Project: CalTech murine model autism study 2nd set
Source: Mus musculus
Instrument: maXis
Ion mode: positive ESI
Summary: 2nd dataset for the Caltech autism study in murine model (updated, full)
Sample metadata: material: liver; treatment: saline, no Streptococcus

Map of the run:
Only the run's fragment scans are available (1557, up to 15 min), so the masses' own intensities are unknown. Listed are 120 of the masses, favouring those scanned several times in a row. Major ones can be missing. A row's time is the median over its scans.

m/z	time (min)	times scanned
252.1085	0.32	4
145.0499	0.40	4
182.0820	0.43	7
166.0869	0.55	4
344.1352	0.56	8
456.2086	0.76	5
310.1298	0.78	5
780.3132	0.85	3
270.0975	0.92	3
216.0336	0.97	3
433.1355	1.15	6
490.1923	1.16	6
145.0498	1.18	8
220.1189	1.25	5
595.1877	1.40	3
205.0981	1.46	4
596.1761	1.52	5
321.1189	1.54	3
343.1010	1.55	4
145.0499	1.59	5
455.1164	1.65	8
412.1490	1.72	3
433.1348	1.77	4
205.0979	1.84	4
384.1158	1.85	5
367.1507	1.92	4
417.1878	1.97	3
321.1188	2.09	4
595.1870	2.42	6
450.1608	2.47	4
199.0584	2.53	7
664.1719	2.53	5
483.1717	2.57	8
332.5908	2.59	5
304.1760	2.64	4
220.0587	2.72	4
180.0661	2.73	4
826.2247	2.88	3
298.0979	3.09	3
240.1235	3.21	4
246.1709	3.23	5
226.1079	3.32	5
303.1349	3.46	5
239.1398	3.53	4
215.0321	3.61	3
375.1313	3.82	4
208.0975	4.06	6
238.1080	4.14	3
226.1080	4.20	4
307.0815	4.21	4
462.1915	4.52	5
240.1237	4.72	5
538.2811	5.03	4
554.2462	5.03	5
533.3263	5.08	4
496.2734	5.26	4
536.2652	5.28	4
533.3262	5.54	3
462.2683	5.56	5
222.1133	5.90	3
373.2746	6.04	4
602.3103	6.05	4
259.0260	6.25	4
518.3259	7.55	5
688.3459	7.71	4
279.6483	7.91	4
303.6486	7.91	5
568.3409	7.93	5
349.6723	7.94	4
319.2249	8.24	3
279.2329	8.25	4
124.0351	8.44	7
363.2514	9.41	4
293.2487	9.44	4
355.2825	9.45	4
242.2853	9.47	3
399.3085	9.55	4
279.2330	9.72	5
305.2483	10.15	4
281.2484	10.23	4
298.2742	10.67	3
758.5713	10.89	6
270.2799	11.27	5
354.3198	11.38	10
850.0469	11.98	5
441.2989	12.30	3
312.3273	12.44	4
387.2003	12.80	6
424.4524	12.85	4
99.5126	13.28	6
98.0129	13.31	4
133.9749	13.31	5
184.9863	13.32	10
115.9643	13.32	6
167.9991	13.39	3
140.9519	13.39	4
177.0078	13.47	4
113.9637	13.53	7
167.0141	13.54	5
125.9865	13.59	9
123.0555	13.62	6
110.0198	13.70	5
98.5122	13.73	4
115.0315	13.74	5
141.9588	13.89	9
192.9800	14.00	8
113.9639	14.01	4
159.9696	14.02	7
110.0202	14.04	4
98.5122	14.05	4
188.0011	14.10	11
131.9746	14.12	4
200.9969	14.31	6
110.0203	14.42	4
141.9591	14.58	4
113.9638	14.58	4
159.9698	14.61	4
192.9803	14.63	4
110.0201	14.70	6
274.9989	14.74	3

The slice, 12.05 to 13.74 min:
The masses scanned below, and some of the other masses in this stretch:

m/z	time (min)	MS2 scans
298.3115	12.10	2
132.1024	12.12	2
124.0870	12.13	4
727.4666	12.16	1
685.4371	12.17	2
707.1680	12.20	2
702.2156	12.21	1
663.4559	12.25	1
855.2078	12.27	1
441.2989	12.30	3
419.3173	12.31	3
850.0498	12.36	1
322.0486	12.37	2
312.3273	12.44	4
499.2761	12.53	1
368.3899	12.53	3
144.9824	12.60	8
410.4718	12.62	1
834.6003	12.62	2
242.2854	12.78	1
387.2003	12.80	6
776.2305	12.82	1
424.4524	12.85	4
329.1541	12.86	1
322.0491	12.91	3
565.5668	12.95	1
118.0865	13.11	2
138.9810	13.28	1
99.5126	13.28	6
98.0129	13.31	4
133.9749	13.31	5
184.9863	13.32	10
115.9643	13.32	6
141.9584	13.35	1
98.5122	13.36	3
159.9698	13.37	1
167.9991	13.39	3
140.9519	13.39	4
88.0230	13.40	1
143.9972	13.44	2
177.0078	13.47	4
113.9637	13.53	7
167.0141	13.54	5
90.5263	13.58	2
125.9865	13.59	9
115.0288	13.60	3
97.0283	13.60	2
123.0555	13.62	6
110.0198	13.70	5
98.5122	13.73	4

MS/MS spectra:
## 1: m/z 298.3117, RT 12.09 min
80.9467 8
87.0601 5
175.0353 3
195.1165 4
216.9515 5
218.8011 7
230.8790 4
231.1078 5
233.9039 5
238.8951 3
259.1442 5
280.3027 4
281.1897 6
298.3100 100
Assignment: Tentative composition C19H40NO+. A better scan would help confirm this.

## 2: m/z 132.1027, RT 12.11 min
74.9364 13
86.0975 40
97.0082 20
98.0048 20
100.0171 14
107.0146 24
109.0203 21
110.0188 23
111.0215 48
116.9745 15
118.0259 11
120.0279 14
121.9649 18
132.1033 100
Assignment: Tentative composition C6H14NO2+. A better scan would help confirm this. Some main peaks are unassigned, so the spectrum may be mixed.

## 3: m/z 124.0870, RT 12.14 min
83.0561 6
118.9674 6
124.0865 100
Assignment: The ion is C6H10N3+. A better scan would help confirm this.

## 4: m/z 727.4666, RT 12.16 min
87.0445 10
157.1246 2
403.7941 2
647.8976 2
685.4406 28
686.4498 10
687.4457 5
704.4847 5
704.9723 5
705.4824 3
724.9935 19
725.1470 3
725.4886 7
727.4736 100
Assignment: Tentative composition C38H73KO8P+. Another ion of the same compound would help confirm this.

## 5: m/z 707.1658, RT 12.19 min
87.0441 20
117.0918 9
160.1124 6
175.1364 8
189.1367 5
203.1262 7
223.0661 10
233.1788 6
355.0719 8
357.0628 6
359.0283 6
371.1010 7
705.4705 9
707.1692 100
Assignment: By mass alone: 160.1124 C11H14N+, 87.0441 C4H7O2+.

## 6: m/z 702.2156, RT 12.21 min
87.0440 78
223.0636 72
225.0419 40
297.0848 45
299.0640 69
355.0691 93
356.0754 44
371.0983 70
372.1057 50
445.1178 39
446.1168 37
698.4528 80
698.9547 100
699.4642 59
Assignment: Reads as siloxane background ion. A better scan would help confirm this. (p = 0.93)

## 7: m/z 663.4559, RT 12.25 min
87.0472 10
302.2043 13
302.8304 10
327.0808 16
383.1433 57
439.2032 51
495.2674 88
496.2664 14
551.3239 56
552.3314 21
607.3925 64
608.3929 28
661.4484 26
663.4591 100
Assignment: Likely formula C42H63O4P ([M+H]+, ion C42H64O4P+). (p = 0.89). Likely class: Organic phosphoric acids and derivatives.
Chance of each structure for C42H63O4P [M+H]+:
- Tris(2,4-di-tert-butylphenyl)phosphate, CC(C)(C)c1ccc(OP(=O)(Oc2ccc(C(C)(C)C)cc2C(C)(C)C)Oc2ccc(C(C)(C)C)cc2C(C)(C)C)c(C(C)(C)C)c1, p=0.43
- not listed, p=0.57
Peak assignments:
- 663.4591 C42H64O4P+ (precursor)
- 607.3925 C38H56O4P+ (C4H8 lost)
- 495.2674 C30H40O4P+
- 439.2032 C26H32O4P+
- 383.1433 C22H24O4P+
- 302.2043 C23H26+•

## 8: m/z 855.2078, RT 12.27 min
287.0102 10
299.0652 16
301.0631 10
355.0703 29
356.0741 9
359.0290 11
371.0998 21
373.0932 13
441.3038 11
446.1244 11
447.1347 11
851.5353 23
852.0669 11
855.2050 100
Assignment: Tentative composition C42H40NaO18+. A better scan would help confirm this.

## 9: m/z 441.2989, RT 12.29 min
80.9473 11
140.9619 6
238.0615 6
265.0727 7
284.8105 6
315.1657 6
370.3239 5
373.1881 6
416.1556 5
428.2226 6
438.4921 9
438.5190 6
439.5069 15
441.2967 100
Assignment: The ion is C26H42NaO4+. Another ion of the same compound would help confirm this.

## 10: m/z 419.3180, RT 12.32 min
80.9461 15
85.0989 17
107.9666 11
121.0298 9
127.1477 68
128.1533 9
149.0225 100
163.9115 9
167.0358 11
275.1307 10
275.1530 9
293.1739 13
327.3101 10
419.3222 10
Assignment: The ion is C26H43O4+. (p = 0.97). Likely class: Benzene and substituted derivatives. A better scan would help confirm this.
Chance of each structure for C26H42O4 [M+H]+:
- Diisononyl phthalate, CC(C)CCCCCCOC(=O)c1ccccc1C(=O)OCCCCCCC(C)C, p=0.10
- Octyl decyl phthalate, CCCCCCCCCCOC(=O)c1ccccc1C(=O)OCCCCCCCC, p=0.04
- Bis(3,5,5-trimethylhexyl) phthalate, CC(CCOC(=O)c1ccccc1C(=O)OCCC(C)CC(C)(C)C)CC(C)(C)C, p=0.04
- Dinonyl phthalate, CCCCCCCCCOC(=O)c1ccccc1C(=O)OCCCCCCCCC, p=0.03
- bis(4,5,5-trimethylhexyl) benzene-1,2-dicarboxylate, CC(CCCOC(=O)c1ccccc1C(=O)OCCCC(C)C(C)(C)C)C(C)(C)C, p=0.03
- not listed, p=0.76
Peak assignments:
- 293.1739 C17H25O4+
- 149.0225 C8H5O3+
- 127.1477 C9H19+
- 121.0298 C7H5O2+

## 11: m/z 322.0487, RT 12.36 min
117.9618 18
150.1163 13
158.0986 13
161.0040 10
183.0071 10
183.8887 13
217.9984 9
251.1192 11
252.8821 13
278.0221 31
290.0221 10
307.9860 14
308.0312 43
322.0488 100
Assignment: Precursor loses CH4O to 290.0221.

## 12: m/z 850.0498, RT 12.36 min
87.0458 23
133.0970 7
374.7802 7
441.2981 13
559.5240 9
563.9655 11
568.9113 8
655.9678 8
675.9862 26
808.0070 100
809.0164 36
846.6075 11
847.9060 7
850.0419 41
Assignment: Precursor loses C3H6 to 808.0070. By mass alone: 133.0970 C5H13N2O2+.

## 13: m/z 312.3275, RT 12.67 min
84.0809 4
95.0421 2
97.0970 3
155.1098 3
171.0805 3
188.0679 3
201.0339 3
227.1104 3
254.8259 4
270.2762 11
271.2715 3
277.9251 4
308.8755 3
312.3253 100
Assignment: Tentative composition C20H42NO+. A better scan would help confirm this.

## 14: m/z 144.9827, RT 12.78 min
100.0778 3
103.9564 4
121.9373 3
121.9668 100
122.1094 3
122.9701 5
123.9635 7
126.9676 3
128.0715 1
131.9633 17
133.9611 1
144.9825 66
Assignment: Reads as inorganic or metal-containing ion. (p = 0.80)

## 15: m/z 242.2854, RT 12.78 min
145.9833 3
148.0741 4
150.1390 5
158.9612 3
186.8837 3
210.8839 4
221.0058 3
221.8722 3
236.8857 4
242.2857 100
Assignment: Tentative composition C16H36N+.

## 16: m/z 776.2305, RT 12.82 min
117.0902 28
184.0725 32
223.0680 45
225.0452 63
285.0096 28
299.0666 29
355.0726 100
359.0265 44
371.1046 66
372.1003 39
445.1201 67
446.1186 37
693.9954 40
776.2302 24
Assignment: Reads as siloxane background ion. A better scan would help confirm this. (p = 0.93)

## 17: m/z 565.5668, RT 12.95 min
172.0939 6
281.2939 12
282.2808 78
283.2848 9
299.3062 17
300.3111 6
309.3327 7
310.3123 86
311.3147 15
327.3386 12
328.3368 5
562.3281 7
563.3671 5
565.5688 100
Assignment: [M+H]+ of C36H72N2O2; a weak lead is N-[2-(hexadecanoylamino)ethyl]octadecanamide, CCCCCCCCCCCCCCCCCC(=O)NCCNC(=O)CCCCCCCCCCCCCCC or something close to it. A better scan would help confirm this. (p = 0.69).
Peak assignments:
- 565.5688 C36H73N2O2+ (precursor)
- 327.3386 C20H43N2O+
- 310.3123 C20H40NO+
- 299.3062 C18H39N2O+
- 282.2808 C18H36NO+
- 281.2939 C18H37N2+

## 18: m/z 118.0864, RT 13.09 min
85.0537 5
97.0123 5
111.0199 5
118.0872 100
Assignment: Tentative composition C5H12NO2+. A better scan would help confirm this.

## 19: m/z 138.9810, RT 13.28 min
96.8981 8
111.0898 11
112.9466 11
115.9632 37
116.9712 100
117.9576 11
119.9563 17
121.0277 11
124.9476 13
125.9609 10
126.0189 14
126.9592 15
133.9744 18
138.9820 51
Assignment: Reads as inorganic or metal-containing ion. A better scan would help confirm this. (p = 0.70)

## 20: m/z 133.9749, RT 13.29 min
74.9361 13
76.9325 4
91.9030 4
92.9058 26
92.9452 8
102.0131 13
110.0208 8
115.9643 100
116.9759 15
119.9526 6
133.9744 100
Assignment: Reads as inorganic or metal-containing ion. (p = 0.80)

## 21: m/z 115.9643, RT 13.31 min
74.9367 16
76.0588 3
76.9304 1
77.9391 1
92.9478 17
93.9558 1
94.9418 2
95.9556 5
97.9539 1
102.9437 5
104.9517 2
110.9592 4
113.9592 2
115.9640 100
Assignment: Reads as inorganic or metal-containing ion. (p = 0.80)

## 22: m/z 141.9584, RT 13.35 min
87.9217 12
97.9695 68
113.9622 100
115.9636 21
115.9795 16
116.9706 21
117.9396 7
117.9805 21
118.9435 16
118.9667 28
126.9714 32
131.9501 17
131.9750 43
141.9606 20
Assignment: Reads as inorganic or metal-containing ion. (p = 0.80)

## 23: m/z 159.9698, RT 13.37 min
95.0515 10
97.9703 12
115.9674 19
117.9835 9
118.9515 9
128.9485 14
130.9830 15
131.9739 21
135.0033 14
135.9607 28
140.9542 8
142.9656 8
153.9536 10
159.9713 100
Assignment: Tentative composition C4H2NO4S+. A better scan would help confirm this.

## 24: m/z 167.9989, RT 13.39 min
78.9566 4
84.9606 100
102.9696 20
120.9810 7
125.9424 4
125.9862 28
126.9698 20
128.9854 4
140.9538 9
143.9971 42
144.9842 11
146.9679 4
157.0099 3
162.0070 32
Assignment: Reads as inorganic or metal-containing ion. (p = 0.80)

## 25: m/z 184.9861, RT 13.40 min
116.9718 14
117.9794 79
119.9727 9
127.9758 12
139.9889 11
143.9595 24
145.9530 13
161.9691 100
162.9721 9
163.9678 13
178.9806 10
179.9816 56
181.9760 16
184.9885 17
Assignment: Reads as inorganic or metal-containing ion. (p = 0.80)

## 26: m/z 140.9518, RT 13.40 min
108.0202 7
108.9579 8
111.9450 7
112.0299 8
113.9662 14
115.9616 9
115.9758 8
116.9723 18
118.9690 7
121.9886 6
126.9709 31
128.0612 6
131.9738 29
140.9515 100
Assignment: Reads as inorganic or metal-containing ion. A better scan would help confirm this. (p = 0.75)

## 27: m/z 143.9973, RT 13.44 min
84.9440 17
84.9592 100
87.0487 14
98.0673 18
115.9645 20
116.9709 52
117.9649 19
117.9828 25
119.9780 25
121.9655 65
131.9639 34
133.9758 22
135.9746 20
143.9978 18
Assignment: Reads as inorganic or metal-containing ion. A better scan would help confirm this. (p = 0.77)

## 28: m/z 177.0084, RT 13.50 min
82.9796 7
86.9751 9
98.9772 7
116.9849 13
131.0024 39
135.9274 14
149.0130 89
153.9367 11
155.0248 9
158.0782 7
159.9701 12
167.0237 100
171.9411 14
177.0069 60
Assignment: Reads as metal adduct ion. A better scan would help confirm this. (p = 0.95)

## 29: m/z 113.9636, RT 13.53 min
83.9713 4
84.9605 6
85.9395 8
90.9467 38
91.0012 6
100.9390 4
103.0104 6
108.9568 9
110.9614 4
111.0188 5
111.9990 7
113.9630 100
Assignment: Reads as iron adduct ion (FeC2H4NO+). A better scan would help confirm this. (p = 0.94)

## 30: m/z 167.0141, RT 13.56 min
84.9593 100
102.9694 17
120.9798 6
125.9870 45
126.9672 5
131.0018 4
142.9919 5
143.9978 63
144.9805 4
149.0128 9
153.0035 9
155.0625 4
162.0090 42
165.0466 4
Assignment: Reads as manganese adduct ion (MnC6H10NO+). (p = 0.63)

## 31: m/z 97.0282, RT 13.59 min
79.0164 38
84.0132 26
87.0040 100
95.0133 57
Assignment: Tentative composition C5H5O2+. A better scan would help confirm this.

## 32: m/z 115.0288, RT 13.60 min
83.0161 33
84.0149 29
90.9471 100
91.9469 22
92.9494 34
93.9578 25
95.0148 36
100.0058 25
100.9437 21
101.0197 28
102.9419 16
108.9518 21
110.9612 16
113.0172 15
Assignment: Reads as inorganic or metal-containing ion. A better scan would help confirm this. (p = 0.76)

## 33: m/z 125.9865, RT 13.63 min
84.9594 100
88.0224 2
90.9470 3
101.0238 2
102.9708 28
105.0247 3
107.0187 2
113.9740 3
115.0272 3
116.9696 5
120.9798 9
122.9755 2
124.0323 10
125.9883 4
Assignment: Reads as calcium adduct ion (CaC3H4NO2+). (p = 0.65)

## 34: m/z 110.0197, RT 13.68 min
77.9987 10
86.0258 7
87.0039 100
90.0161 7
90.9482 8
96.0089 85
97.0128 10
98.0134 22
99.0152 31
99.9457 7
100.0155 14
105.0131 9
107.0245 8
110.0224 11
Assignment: Reads as inorganic or metal-containing ion. (p = 0.81)

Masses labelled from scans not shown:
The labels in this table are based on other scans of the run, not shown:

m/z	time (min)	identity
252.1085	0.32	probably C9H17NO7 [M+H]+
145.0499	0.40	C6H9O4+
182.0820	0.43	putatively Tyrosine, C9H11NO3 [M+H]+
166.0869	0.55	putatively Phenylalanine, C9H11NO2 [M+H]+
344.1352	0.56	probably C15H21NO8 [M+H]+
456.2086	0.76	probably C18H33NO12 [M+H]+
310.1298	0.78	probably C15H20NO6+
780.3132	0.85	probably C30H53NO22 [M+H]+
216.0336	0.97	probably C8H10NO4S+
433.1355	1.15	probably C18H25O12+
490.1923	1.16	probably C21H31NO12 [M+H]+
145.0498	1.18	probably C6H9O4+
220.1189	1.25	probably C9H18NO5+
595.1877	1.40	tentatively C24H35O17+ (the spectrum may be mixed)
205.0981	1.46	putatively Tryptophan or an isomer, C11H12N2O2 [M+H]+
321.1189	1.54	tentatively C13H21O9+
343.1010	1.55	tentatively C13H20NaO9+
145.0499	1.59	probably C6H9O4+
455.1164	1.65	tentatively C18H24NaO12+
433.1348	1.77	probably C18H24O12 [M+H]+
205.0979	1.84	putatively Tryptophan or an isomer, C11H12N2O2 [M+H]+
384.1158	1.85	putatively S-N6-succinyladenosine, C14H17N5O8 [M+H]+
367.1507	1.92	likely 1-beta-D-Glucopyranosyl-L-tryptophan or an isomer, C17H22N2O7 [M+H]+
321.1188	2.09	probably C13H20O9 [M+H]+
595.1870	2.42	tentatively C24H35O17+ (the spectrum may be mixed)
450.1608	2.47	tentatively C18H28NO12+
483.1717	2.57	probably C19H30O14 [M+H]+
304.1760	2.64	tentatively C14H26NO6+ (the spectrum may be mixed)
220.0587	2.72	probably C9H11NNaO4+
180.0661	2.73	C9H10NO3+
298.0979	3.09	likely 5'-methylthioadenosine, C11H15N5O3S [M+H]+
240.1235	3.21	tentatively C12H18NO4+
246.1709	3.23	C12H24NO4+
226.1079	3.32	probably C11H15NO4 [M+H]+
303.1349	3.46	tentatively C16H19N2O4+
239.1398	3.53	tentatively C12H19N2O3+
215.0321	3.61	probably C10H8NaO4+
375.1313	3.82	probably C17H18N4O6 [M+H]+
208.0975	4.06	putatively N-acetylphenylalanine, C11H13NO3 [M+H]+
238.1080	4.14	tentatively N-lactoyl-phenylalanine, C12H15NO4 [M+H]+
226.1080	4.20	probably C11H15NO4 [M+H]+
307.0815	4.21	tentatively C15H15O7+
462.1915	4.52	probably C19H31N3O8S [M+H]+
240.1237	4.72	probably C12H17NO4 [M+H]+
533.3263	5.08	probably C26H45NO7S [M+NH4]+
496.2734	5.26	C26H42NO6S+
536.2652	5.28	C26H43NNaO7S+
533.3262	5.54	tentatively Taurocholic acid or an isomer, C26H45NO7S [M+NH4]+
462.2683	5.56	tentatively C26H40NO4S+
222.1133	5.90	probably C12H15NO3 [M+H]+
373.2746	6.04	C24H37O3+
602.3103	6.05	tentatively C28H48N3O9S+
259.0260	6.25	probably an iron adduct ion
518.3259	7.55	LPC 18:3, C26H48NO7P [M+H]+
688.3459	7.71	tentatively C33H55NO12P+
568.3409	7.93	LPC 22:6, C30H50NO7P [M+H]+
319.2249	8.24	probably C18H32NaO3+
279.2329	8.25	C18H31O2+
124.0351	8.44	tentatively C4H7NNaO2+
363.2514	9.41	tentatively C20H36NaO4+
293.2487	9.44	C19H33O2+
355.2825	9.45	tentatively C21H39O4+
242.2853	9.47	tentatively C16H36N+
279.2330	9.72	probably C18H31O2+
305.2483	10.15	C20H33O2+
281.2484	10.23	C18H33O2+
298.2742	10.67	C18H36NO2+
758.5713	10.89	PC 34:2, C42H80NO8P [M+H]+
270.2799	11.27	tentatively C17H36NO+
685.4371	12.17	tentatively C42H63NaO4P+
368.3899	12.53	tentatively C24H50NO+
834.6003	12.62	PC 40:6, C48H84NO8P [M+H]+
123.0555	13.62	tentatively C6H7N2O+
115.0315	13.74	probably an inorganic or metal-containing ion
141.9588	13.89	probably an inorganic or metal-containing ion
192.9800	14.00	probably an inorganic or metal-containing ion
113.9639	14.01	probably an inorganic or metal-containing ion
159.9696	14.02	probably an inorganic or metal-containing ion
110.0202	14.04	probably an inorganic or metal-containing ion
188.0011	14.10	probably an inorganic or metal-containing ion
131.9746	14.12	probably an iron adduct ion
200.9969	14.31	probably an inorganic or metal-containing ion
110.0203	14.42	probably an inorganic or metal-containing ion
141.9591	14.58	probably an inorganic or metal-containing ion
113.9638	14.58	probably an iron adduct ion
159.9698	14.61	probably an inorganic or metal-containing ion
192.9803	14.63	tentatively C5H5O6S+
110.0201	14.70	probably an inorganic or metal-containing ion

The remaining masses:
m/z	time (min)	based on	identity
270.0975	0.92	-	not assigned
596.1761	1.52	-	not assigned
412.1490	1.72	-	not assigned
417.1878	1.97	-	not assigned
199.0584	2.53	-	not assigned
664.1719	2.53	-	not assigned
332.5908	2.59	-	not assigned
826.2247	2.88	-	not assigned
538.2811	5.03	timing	probably [M+Na]+ of the molecule that gives 533.3263 (C26H45NO7S)
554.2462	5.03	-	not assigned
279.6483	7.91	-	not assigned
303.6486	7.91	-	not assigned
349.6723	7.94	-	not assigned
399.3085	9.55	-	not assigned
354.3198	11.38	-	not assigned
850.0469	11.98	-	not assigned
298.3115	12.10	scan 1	tentatively C19H40NO+
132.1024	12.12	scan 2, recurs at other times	tentatively C6H14NO2+ (the spectrum may be mixed) (perhaps background, or a peak's tail)
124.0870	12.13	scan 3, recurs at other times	probably C6H10N3+ (perhaps background, or a peak's tail)
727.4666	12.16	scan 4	tentatively C38H73KO8P+
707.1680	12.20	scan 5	not assigned
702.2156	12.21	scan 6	probably a siloxane background ion
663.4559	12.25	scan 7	probably C42H63O4P [M+H]+
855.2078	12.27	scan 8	tentatively C42H40NaO18+
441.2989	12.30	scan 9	probably C26H42NaO4+
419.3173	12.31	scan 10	probably C26H43O4+
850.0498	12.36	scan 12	not assigned
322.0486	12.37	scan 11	not assigned
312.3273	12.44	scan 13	tentatively C20H42NO+
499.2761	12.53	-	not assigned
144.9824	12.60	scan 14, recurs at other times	probably an inorganic or metal-containing ion (perhaps background, or a peak's tail)
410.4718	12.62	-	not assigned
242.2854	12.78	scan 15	tentatively C16H36N+
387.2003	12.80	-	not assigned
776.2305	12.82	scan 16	probably a siloxane background ion
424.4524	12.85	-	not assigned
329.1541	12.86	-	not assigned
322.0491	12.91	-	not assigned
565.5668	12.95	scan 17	tentatively N-[2-(hexadecanoylamino)ethyl]octadecanamide or an isomer, C36H72N2O2 [M+H]+, usually a lab contaminant
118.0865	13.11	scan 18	tentatively C5H12NO2+
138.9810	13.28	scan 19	probably an inorganic or metal-containing ion
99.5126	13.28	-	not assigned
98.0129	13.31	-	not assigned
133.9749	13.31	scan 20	probably an inorganic or metal-containing ion
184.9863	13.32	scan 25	probably an inorganic or metal-containing ion
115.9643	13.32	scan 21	probably an inorganic or metal-containing ion
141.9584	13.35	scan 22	probably an inorganic or metal-containing ion
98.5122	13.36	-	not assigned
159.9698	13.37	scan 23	tentatively C4H2NO4S+
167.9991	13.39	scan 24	probably an inorganic or metal-containing ion
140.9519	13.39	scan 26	probably an inorganic or metal-containing ion
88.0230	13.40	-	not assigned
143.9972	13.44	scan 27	probably an inorganic or metal-containing ion
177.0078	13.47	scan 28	probably a metal adduct ion
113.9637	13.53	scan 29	probably an iron adduct ion
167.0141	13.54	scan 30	probably a manganese adduct ion
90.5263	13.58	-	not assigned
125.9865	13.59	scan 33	probably a calcium adduct ion
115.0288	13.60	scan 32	probably an inorganic or metal-containing ion
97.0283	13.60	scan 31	tentatively C5H5O2+
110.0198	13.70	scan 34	probably an inorganic or metal-containing ion
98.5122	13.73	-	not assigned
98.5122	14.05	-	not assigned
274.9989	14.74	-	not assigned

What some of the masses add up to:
- At 5.08 min, 2 masses probably come from one molecule, C26H45NO7S: 533.3263 [M+NH4]+ and 538.2811 [M+Na]+.